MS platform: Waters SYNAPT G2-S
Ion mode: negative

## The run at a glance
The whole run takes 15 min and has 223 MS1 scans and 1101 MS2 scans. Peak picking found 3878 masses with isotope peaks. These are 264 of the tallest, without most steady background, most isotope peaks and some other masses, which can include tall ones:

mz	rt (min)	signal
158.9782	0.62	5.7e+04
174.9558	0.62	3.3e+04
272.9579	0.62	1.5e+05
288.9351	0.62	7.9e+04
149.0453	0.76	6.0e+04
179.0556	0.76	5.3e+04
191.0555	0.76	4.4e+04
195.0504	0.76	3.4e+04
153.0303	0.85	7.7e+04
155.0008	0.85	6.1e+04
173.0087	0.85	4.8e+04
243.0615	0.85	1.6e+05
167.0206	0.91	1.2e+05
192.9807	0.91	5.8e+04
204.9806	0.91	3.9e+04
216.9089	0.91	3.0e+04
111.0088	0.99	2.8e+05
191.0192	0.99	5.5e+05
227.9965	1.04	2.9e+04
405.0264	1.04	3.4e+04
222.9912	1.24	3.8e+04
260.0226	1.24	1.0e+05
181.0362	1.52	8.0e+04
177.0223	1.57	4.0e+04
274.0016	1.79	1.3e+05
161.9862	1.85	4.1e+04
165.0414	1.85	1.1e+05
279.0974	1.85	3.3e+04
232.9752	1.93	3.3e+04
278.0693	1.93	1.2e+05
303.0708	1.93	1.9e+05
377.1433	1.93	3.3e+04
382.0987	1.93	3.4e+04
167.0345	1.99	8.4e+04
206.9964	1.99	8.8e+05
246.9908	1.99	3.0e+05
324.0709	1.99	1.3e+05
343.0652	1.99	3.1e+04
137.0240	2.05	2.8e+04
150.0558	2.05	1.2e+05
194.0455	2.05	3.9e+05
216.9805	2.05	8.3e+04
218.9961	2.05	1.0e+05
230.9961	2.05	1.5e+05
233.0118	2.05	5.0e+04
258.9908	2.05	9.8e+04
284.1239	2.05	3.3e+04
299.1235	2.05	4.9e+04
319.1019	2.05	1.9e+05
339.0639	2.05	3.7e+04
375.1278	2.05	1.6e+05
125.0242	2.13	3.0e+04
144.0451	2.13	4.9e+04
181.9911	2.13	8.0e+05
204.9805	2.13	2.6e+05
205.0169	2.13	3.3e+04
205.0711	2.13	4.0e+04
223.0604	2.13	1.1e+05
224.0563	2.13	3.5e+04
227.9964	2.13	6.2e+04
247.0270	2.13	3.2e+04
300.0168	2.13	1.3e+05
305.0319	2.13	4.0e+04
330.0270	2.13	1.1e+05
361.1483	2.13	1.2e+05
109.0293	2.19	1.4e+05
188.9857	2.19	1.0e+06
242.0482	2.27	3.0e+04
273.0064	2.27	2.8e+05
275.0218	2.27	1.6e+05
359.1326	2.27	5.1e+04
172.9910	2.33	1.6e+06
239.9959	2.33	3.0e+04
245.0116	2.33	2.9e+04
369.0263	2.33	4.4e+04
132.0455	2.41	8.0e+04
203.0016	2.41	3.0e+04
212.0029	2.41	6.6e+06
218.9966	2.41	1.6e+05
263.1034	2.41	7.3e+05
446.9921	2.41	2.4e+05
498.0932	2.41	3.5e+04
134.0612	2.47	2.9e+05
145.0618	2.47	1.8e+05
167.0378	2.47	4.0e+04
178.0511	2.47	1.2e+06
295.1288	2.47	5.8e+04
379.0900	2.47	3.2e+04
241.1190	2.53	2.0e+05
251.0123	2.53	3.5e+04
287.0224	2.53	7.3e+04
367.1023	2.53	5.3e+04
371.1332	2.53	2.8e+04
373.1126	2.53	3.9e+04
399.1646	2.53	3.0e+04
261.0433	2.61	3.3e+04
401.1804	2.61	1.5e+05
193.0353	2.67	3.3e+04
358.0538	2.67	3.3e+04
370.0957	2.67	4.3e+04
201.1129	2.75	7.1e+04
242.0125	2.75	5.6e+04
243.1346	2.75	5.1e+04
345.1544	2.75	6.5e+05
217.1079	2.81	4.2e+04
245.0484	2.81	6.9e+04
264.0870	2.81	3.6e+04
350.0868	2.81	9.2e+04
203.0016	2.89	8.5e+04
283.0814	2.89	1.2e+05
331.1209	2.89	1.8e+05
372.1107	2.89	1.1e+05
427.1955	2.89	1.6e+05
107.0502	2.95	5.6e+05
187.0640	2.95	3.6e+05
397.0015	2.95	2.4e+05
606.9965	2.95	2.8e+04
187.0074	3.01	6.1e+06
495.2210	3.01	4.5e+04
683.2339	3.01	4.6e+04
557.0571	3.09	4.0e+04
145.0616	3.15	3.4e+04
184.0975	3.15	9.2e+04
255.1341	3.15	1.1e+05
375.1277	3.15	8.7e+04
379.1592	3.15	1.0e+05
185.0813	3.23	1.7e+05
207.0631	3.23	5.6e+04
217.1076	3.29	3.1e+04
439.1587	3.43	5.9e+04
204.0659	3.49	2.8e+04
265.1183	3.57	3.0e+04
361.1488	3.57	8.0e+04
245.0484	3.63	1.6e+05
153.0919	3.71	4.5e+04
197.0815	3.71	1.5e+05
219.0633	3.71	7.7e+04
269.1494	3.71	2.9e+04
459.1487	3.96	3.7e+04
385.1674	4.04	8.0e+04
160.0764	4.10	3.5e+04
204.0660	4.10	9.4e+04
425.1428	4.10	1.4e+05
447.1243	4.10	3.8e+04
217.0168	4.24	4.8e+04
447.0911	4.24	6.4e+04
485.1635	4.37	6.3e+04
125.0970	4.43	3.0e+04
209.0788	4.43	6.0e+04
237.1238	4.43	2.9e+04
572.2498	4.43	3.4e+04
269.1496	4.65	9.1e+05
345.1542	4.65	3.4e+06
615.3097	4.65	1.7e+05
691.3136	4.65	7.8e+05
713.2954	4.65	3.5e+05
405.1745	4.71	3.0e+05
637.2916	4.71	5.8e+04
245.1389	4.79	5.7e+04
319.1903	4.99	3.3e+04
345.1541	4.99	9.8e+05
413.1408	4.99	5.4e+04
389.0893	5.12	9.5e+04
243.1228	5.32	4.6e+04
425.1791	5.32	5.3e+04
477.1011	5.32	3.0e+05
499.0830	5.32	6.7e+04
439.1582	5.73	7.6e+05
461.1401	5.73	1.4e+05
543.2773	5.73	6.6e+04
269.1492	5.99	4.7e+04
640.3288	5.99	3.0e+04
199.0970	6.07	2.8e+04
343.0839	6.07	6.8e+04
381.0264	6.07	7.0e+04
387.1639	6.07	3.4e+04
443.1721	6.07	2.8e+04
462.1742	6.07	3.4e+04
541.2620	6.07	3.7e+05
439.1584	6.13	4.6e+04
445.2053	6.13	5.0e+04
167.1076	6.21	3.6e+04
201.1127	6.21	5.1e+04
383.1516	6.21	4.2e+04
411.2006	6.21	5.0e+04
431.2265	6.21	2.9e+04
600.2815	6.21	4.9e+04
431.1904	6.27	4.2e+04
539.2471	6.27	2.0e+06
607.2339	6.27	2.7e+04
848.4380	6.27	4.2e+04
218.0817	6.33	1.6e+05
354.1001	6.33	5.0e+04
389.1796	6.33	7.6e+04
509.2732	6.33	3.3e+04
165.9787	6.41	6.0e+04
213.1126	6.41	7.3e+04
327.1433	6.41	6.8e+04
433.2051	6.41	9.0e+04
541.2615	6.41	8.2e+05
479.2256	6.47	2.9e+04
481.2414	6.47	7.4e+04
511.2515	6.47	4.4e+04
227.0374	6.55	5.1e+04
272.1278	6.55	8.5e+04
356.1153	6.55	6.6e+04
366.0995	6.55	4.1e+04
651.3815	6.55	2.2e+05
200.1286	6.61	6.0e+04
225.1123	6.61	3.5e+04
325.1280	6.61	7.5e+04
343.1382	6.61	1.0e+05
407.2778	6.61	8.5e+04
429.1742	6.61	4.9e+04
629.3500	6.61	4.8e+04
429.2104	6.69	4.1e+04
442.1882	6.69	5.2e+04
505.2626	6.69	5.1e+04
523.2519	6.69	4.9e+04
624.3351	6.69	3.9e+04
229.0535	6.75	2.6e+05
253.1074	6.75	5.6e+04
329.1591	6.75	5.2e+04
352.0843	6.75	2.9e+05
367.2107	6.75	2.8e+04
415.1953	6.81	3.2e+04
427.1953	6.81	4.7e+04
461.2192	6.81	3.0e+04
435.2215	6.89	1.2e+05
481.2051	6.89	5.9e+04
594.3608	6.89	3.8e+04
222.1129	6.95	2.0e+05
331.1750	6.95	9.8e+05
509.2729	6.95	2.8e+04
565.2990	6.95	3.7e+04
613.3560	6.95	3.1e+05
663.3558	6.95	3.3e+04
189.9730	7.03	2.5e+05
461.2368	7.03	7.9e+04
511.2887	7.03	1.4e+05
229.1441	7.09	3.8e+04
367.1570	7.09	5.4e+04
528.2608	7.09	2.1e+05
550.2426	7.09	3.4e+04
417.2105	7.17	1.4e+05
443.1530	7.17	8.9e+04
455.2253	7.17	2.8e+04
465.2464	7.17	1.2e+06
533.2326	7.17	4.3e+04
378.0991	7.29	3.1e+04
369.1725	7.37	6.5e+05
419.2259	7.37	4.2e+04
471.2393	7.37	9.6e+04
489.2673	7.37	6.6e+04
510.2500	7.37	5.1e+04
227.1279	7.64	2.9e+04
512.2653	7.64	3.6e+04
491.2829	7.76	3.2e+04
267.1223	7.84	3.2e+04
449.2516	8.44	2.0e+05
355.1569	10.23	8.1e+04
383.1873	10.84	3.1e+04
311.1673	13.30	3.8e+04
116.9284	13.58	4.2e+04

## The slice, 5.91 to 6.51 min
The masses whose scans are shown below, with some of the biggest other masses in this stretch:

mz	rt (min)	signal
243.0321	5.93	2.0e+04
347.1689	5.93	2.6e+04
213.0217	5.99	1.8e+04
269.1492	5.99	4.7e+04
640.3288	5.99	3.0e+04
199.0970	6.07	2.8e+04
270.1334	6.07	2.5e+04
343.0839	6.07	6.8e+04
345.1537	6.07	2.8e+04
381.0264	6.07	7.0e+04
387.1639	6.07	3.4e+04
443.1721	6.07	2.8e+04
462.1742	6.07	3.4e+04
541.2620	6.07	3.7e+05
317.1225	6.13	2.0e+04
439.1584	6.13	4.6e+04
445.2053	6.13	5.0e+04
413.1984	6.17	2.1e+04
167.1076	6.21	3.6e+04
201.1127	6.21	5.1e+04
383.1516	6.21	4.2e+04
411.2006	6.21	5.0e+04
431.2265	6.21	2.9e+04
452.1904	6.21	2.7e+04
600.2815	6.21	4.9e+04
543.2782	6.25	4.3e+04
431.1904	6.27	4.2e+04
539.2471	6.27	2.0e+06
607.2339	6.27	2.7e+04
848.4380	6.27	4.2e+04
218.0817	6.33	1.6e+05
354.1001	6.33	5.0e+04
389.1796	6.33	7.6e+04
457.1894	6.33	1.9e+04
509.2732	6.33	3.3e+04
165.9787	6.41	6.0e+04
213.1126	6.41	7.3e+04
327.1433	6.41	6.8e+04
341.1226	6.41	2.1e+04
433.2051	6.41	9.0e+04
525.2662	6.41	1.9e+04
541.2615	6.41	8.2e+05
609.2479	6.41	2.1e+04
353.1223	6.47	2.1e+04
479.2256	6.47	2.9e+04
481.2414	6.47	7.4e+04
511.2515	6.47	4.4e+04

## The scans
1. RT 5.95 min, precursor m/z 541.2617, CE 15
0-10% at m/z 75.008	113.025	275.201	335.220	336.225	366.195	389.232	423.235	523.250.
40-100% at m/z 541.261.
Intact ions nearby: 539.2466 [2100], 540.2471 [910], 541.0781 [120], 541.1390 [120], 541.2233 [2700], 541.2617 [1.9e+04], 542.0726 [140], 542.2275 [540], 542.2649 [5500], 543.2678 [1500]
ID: Tentative composition C27H41O11-. This scan alone may not settle the call. (p = 0.76).
Peaks:
- 541.261: precursor
- 523.250: C27H39O10- (loss of H2O)
- 423.235: C23H35O7-
- 389.232: C23H33O5-
- 335.220: C20H31O4-
- 275.201: C18H27O2-
- 113.025: C5H5O3-
- 75.008: C2H3O3-

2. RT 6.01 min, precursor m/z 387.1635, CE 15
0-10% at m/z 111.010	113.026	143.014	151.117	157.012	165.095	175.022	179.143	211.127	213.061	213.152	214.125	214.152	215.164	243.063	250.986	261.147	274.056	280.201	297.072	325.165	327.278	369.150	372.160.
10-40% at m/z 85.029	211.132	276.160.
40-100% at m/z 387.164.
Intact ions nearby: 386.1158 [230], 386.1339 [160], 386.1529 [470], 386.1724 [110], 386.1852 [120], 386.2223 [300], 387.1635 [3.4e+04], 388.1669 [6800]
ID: Tentative composition C18H27O9-. This scan alone may not settle the call.

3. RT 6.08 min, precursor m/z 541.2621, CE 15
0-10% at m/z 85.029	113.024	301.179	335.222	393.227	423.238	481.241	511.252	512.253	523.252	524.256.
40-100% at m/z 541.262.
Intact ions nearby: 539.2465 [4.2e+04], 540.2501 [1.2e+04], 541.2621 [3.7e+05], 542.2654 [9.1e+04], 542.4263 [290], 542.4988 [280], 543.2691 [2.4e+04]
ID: Tentative composition C27H41O11-. This scan alone may not settle the call. (p = 0.76).
Peaks:
- 541.262: precursor
- 523.252: C27H39O10- (loss of H2O)
- 511.252: C26H39O10- (loss of CH2O)
- 481.241: C25H37O9- (loss of C2H4O2)
- 423.238: C23H35O7-
- 393.227: C22H33O6-
- 335.222: C20H31O4-
- 301.179: C19H25O3-
- 113.024: C5H5O3-
- 85.029: C4H5O2-

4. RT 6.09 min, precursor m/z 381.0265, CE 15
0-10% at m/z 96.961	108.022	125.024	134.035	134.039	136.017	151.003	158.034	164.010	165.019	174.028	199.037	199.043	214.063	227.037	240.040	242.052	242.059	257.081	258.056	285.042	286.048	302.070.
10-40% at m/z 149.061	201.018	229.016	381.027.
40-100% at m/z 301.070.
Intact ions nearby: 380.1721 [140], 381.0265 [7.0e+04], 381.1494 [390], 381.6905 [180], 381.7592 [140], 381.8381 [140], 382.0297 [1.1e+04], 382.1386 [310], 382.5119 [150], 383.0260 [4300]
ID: Likely formula C16H14O9S ([M-H]-, ion C16H13O9S-). (p = 0.97).
Peaks:
- 381.027: precursor
- 301.070: C16H13O6- (loss of SO3)
- 229.016: C9H9O5S-
- 165.019: C8H5O4-
- 149.061: C9H9O2-
- 125.024: C6H5O3-
Structure candidates for C16H14O9S [M-H]-, most likely first:
- hesperetin 3'-O-sulfate, COc1ccc(C2CC(=O)c3c(O)cc(O)cc3O2)cc1OS(=O)(=O)O (11%)
- COc1cc(C2CC(=O)c3c(O)cc(O)cc3O2)ccc1OS(=O)(=O)O (in silico) (3%)
- something else (86%)

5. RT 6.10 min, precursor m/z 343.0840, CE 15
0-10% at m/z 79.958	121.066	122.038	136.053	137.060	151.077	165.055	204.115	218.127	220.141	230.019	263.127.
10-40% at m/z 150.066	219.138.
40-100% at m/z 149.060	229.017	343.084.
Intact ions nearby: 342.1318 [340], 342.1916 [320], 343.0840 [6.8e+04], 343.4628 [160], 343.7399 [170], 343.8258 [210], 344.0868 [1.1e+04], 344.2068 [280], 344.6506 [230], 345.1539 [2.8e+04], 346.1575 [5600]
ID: Tentatively gamma-CEHC sulfate, Cc1c(OS(=O)(=O)O)cc2c(c1C)OC(C)(CCC(=O)O)CC2 (C15H20O7S, [M-H]-). (p = 0.53).
Peaks:
- 343.084: precursor
- 263.127: C15H19O4- (loss of SO3)
- 229.017: C9H9O5S-
- 219.138: C14H19O2-
- 165.055: C9H9O3-
- 151.077: C9H11O2-
- 149.060: C9H9O2-
- 137.060: C8H9O2-
- 121.066: C8H9O-
Structure candidates for C15H20O7S [M-H]-, most likely first:
- gamma-CEHC sulfate, Cc1c(OS(=O)(=O)O)cc2c(c1C)OC(C)(CCC(=O)O)CC2 (53%)
- something else (47%)

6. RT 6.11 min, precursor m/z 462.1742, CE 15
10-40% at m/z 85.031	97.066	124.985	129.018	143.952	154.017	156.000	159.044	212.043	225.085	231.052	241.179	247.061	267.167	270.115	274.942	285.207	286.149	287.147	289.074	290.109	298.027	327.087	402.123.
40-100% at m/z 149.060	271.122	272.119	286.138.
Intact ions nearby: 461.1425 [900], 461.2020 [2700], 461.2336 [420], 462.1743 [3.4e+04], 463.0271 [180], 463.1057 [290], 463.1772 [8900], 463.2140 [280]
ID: Tentative composition C23H28NO9-. This scan alone may not settle the call. (p = 0.73).
Peaks:
- 327.087: C18H15O6-
- 289.074: C15H13O6-
- 287.147: C14H23O6-
- 270.115: C16H16NO3-
- 247.061: C13H11O5-
- 231.052: C9H11O7-
- 159.044: C10H7O2-
- 149.060: C9H9O2-
- 129.018: C5H5O4-
- 97.066: C6H9O-
Structure candidates for C23H29NO9 [M-H]-, most likely first:
- CN1CCC23c4c5ccc(O)c4OC2C(OC2OC(C(=O)O)C(O)C(O)C2O)CCC3C1C5 (13%)
- something else (87%)

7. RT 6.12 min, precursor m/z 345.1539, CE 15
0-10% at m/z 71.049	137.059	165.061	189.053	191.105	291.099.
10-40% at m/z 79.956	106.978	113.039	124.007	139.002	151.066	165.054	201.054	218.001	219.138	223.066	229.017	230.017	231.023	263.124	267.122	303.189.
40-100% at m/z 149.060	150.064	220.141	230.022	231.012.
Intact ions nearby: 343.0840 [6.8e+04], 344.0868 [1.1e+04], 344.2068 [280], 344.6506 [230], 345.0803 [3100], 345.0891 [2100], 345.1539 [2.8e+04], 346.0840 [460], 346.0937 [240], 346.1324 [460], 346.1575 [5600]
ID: Tentative composition C16H25O8-. May be an in-source fragment.

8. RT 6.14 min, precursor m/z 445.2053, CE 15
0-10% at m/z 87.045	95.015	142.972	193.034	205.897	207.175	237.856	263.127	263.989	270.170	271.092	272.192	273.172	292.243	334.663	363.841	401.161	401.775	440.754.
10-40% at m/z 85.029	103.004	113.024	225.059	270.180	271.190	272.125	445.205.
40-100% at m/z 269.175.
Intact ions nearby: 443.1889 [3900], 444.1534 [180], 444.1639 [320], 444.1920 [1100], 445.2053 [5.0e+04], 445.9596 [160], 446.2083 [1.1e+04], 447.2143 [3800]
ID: Tentative composition C21H33O10-. This scan alone may not settle the call. (p = 0.79).
Peaks:
- 445.205: precursor
- 273.172: C14H25O5-
- 271.190: C15H27O4-
- 269.175: C15H25O4-
- 263.127: C15H19O4-
- 225.059: C7H13O8-
- 207.175: C14H23O-
- 193.034: C6H9O7-
- 113.024: C5H5O3-
- 103.004: C3H3O4-
- 95.015: C5H3O2-
- 87.045: C4H7O2-
- 85.029: C4H5O2-

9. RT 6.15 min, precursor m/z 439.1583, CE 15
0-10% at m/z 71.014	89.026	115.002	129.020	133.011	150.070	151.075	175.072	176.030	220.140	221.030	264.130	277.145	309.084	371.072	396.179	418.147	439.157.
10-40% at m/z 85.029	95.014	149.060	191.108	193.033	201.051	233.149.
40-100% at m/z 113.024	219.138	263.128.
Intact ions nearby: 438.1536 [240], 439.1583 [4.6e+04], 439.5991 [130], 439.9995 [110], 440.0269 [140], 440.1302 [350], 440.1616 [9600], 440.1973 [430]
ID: Likely formula C21H28O10 ([M-H]-, ion C21H27O10-). (p = 0.71).
Peaks:
- 439.157: precursor
- 309.084: C11H17O10-
- 277.145: C16H21O4-
- 263.128: C15H19O4-
- 221.030: C7H9O8-
- 219.138: C14H19O2-
- 191.108: C12H15O2-
- 151.075: C9H11O2-
- 149.060: C9H9O2-
- 129.020: C5H5O4-
- 115.002: C4H3O4-
- 113.024: C5H5O3-
- 95.014: C5H3O2-
- 85.029: C4H5O2-
- 71.014: C3H3O2-
Structure candidates for C21H28O10 [M-H]-, most likely first:
- gamma-CEHC glucuronide, Cc1c(OC2OC(C(=O)O)C(O)C(O)C2O)cc2c(c1C)OC(C)(CCC(=O)O)CC2 (22%)
- Cc1c(O)cc2c(c1C)OC(C)(CCC(=O)OC1OC(C(=O)O)C(O)C(O)C1O)CC2 (in silico) (5%)
- something else (73%)

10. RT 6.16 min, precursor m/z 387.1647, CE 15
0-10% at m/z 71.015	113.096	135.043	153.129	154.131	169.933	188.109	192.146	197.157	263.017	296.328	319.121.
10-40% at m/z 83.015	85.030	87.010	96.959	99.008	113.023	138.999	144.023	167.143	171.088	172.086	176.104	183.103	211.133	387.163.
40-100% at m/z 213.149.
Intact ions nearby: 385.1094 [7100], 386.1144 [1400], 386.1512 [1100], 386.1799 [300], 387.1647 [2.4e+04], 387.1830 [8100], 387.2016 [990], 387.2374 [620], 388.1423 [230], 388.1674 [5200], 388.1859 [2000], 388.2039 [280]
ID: Tentative composition C18H27O9-. (p = 0.64).
Peaks:
- 387.163: precursor
- 213.149: C12H21O3-
- 211.133: C12H19O3-
- 183.103: C10H15O3-
- 167.143: C11H19O-
- 153.129: C10H17O-
- 113.023: C5H5O3-
- 99.008: C4H3O3-
- 87.010: C3H3O3-
- 85.030: C4H5O2-
- 83.015: C4H3O2-
- 71.015: C3H3O2-

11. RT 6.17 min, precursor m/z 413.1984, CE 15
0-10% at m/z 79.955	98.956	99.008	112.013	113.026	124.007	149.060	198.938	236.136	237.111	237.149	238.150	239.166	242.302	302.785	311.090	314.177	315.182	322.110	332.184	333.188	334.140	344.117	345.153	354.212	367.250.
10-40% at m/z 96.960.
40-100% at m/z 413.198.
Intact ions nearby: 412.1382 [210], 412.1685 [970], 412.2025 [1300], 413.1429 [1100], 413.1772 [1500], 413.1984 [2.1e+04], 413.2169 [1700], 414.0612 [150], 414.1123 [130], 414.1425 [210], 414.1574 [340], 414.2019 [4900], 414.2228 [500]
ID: Tentative composition C21H31O8-. What was isolated is the M+2 isotope of that ion.

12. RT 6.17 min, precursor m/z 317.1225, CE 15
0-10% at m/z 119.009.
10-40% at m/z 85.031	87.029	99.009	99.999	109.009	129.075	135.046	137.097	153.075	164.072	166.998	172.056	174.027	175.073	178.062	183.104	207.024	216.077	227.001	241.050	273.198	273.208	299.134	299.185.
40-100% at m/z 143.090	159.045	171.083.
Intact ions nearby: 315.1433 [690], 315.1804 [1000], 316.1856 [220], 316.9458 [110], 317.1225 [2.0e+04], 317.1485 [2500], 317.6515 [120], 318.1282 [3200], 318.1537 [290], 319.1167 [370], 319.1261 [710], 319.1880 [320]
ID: Tentative composition C14H21O8-. This scan alone may not settle the call. Some main peaks are unassigned, so the spectrum may be mixed.

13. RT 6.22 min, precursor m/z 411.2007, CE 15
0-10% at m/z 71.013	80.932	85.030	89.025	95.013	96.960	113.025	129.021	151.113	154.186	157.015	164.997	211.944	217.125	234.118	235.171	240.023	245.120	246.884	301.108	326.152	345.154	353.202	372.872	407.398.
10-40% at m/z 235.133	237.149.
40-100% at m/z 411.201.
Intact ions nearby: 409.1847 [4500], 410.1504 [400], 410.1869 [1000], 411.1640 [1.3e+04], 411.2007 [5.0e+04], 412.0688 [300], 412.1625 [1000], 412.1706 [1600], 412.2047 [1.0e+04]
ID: Tentative composition C21H31O8-. This scan alone may not settle the call. (p = 0.80).
Peaks:
- 411.201: precursor
- 345.154: C16H25O8- (loss of C5H6)
- 245.120: C15H17O3-
- 237.149: C14H21O3-
- 235.171: C15H23O2-
- 235.133: C14H19O3-
- 217.125: C14H17O2-
- 157.015: C6H5O5-
- 151.113: C10H15O-
- 113.025: C5H5O3-
- 95.013: C5H3O2-
- 89.025: C3H5O3-
- 85.030: C4H5O2-
- 71.013: C3H3O2-

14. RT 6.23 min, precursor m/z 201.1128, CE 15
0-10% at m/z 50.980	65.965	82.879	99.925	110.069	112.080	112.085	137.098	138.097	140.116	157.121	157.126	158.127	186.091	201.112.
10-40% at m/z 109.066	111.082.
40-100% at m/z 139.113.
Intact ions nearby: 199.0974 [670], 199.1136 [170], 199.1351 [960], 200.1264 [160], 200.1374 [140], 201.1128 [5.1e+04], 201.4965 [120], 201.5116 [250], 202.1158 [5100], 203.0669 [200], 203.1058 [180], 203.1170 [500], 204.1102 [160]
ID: Likely formula C10H18O4 ([M-H]-, ion C10H17O4-). (p = 0.93). Likely class: Fatty Acyls. This scan alone may not settle the call.
Peaks:
- 201.112: precursor
- 139.113: C9H15O- (loss of CH2O3)
- 137.098: C9H13O- (loss of CH2O2 + H2O)
- 111.082: C7H11O- (loss of C3H6O3)
- 109.066: C7H9O- (loss of C3H8O3)

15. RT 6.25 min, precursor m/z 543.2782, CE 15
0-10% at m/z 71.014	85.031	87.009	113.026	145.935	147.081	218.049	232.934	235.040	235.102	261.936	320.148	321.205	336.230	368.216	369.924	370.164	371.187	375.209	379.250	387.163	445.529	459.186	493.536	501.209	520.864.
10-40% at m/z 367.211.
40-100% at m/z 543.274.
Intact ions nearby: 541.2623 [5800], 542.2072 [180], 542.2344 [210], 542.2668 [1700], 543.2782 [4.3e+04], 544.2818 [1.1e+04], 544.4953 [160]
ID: No formula scored well. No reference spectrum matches.

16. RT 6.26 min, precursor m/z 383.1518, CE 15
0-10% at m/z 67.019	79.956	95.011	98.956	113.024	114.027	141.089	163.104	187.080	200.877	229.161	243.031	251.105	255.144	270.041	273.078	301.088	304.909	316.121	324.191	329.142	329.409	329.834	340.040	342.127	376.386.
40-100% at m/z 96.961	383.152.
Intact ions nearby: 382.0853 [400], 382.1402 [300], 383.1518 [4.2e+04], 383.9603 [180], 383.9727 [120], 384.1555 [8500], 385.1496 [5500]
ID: Likely formula C19H28O6S ([M-H]-, ion C19H27O6S-). (p = 0.91). Likely class: Steroids and steroid derivatives. This scan alone may not settle the call.
Peaks:
- 383.152: precursor
- 329.142: C16H25O5S- (loss of C3H2O)
- 255.144: C14H23O2S-
- 187.080: C9H15O2S-
- 113.024: C5H5O3-
- 96.961: HO4S-
Structure candidates for C19H28O6S [M-H]-, most likely first:
- 3beta-sulfooxy-16alpha-hydroxy-androst-5-en-17-one, CC12CCC3C(CC=C4CC(OS(=O)(=O)O)CCC43C)C1CC(O)C2=O (20%)
- CC12CCC3C(C(O)C=C4CC(OS(=O)(=O)O)CCC43C)C1CCC2=O (6%)
- CC12CCC3C(CC=C4CC(O)(OS(=O)(=O)O)CCC43C)C1CCC2=O (5%)
- 11-ketoetiocholanolone sulfate, CC12CC(=O)C3C(CCC4CC(OS(=O)(=O)O)CCC43C)C1CCC2=O (5%)
- 19-hydroxy-17-oxoandrost-5-en-3-yl sulfuric acid, CC12CCC3C(CC=C4CC(OS(=O)(=O)O)CCC43CO)C1CCC2=O (4%)
- something else (60%)

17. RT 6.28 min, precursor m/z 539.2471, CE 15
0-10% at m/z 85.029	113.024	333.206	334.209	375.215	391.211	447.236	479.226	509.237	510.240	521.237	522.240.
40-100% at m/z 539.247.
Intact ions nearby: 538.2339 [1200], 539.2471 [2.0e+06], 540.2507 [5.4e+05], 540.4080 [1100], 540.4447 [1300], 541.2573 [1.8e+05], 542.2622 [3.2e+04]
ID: Precursor loses H2O to 521.237, CH2O to 509.237, C2H4O2 to 479.226. Candidate ion formulas, none certain: C22H39N2O13-, score 0.32. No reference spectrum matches.

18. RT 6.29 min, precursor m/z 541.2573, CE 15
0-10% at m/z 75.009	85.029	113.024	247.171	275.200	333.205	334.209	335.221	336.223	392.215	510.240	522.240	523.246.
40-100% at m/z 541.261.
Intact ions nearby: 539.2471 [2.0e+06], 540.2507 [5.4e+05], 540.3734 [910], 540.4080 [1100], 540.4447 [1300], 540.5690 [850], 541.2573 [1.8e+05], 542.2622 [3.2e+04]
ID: Precursor loses H2O to 523.246. Candidate ion formulas, none certain: C27H42O9P-, score 0.68; C22H41N2O13-, score 0.12; C29H37N2O8-, score 0.09. If right, neutral C27H43O9P, [M-H]-. Assuming C27H42O9P-: fragment formulas: 523.246 C27H40O8P-, 335.221 C20H31O4-, 333.205 C20H29O4-, 275.200 C18H27O2-, 247.171 C16H23O2-, 113.024 C5H5O3-, 85.029 C4H5O2-, 75.009 C2H3O3-. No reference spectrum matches.

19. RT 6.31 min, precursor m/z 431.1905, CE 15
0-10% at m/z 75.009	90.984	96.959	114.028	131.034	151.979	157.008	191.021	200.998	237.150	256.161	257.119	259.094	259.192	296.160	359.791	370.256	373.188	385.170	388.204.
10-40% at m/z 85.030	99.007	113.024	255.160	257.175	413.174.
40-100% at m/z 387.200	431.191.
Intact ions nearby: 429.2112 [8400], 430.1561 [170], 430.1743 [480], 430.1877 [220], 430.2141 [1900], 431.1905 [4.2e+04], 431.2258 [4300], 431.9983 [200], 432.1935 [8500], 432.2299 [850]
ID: Precursor loses CO2 to 387.200, C6H8O6 to 255.160. No formula scored well. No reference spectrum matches.

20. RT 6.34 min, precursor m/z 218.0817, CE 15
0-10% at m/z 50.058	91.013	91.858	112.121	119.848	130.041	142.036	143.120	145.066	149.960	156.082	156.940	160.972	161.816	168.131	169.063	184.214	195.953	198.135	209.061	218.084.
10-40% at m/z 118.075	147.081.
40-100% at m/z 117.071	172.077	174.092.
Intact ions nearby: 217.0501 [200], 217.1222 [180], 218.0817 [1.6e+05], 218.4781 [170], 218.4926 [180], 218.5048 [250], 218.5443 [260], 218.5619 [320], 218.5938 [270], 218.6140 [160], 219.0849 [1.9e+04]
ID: Composition C12H12NO3-; not identified further. (p = 1.00). Likely class: Carboxylic acids and derivatives.
Peaks:
- 218.084: precursor
- 174.092: C11H12NO- (loss of CO2)
- 172.077: C11H10NO- (loss of CH2O2)
- 147.081: C10H11O- (loss of C2HNO2)
- 145.066: C10H9O- (loss of C2H3NO2)
- 117.071: C9H9-

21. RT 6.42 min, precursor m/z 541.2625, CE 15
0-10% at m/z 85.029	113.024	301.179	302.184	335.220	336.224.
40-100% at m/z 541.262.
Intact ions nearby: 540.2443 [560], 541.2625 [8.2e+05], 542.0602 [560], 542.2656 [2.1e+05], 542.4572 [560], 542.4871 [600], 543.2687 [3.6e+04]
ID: Tentative composition C27H41O11-. Another ion of the same compound would help confirm this. (p = 0.56).
Peaks:
- 541.262: precursor
- 335.220: C20H31O4-
- 301.179: C19H25O3-
- 113.024: C5H5O3-
- 85.029: C4H5O2-

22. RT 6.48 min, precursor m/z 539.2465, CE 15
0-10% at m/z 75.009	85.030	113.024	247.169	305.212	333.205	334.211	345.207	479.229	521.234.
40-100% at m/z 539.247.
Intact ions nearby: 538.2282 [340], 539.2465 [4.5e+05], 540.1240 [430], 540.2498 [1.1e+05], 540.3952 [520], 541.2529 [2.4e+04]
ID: No formula scored well. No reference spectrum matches.

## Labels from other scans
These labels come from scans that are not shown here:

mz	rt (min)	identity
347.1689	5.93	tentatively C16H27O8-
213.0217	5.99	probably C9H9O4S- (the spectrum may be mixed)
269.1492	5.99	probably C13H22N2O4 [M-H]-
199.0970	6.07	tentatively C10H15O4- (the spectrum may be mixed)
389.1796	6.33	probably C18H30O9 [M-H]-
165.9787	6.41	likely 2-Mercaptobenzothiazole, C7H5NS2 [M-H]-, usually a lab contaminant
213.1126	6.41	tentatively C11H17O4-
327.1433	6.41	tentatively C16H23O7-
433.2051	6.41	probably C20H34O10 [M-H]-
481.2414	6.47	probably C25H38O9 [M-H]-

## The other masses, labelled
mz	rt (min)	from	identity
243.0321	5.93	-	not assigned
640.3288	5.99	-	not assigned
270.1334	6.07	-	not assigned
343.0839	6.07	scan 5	tentatively gamma-CEHC sulfate, C15H20O7S [M-H]-
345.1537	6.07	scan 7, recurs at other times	tentatively C16H25O8- (perhaps background, or a peak's tail)
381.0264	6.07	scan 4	probably C16H14O9S [M-H]-
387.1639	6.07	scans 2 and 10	tentatively C18H27O9-
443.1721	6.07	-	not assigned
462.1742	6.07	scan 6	tentatively C23H28NO9-
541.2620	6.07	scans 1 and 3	tentatively C27H41O11-
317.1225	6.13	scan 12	tentatively C14H21O8- (the spectrum may be mixed)
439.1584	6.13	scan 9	probably C21H28O10 [M-H]-
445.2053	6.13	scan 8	tentatively C21H33O10-
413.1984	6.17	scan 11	perhaps an isotope peak of C21H31O8-
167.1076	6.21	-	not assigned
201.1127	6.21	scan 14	probably C10H18O4 [M-H]-
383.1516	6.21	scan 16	probably C19H28O6S [M-H]-
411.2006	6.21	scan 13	tentatively C21H31O8-
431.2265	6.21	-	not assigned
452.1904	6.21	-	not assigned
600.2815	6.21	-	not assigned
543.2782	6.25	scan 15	not assigned
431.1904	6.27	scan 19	not assigned
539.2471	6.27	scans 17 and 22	not assigned
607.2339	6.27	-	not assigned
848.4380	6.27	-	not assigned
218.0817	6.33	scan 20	C12H12NO3-
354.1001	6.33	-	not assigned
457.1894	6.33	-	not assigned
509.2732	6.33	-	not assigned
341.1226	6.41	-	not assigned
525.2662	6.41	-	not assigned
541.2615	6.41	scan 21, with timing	probably [M+CH3COO]- of the molecule that gives 481.2414 (C25H38O9)
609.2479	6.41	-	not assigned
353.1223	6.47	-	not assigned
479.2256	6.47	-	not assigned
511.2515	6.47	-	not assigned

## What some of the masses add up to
- At 6.47 min, 2 masses probably come from one molecule, C25H38O9: 481.2414 [M-H]- and 541.2615 [M+CH3COO]-.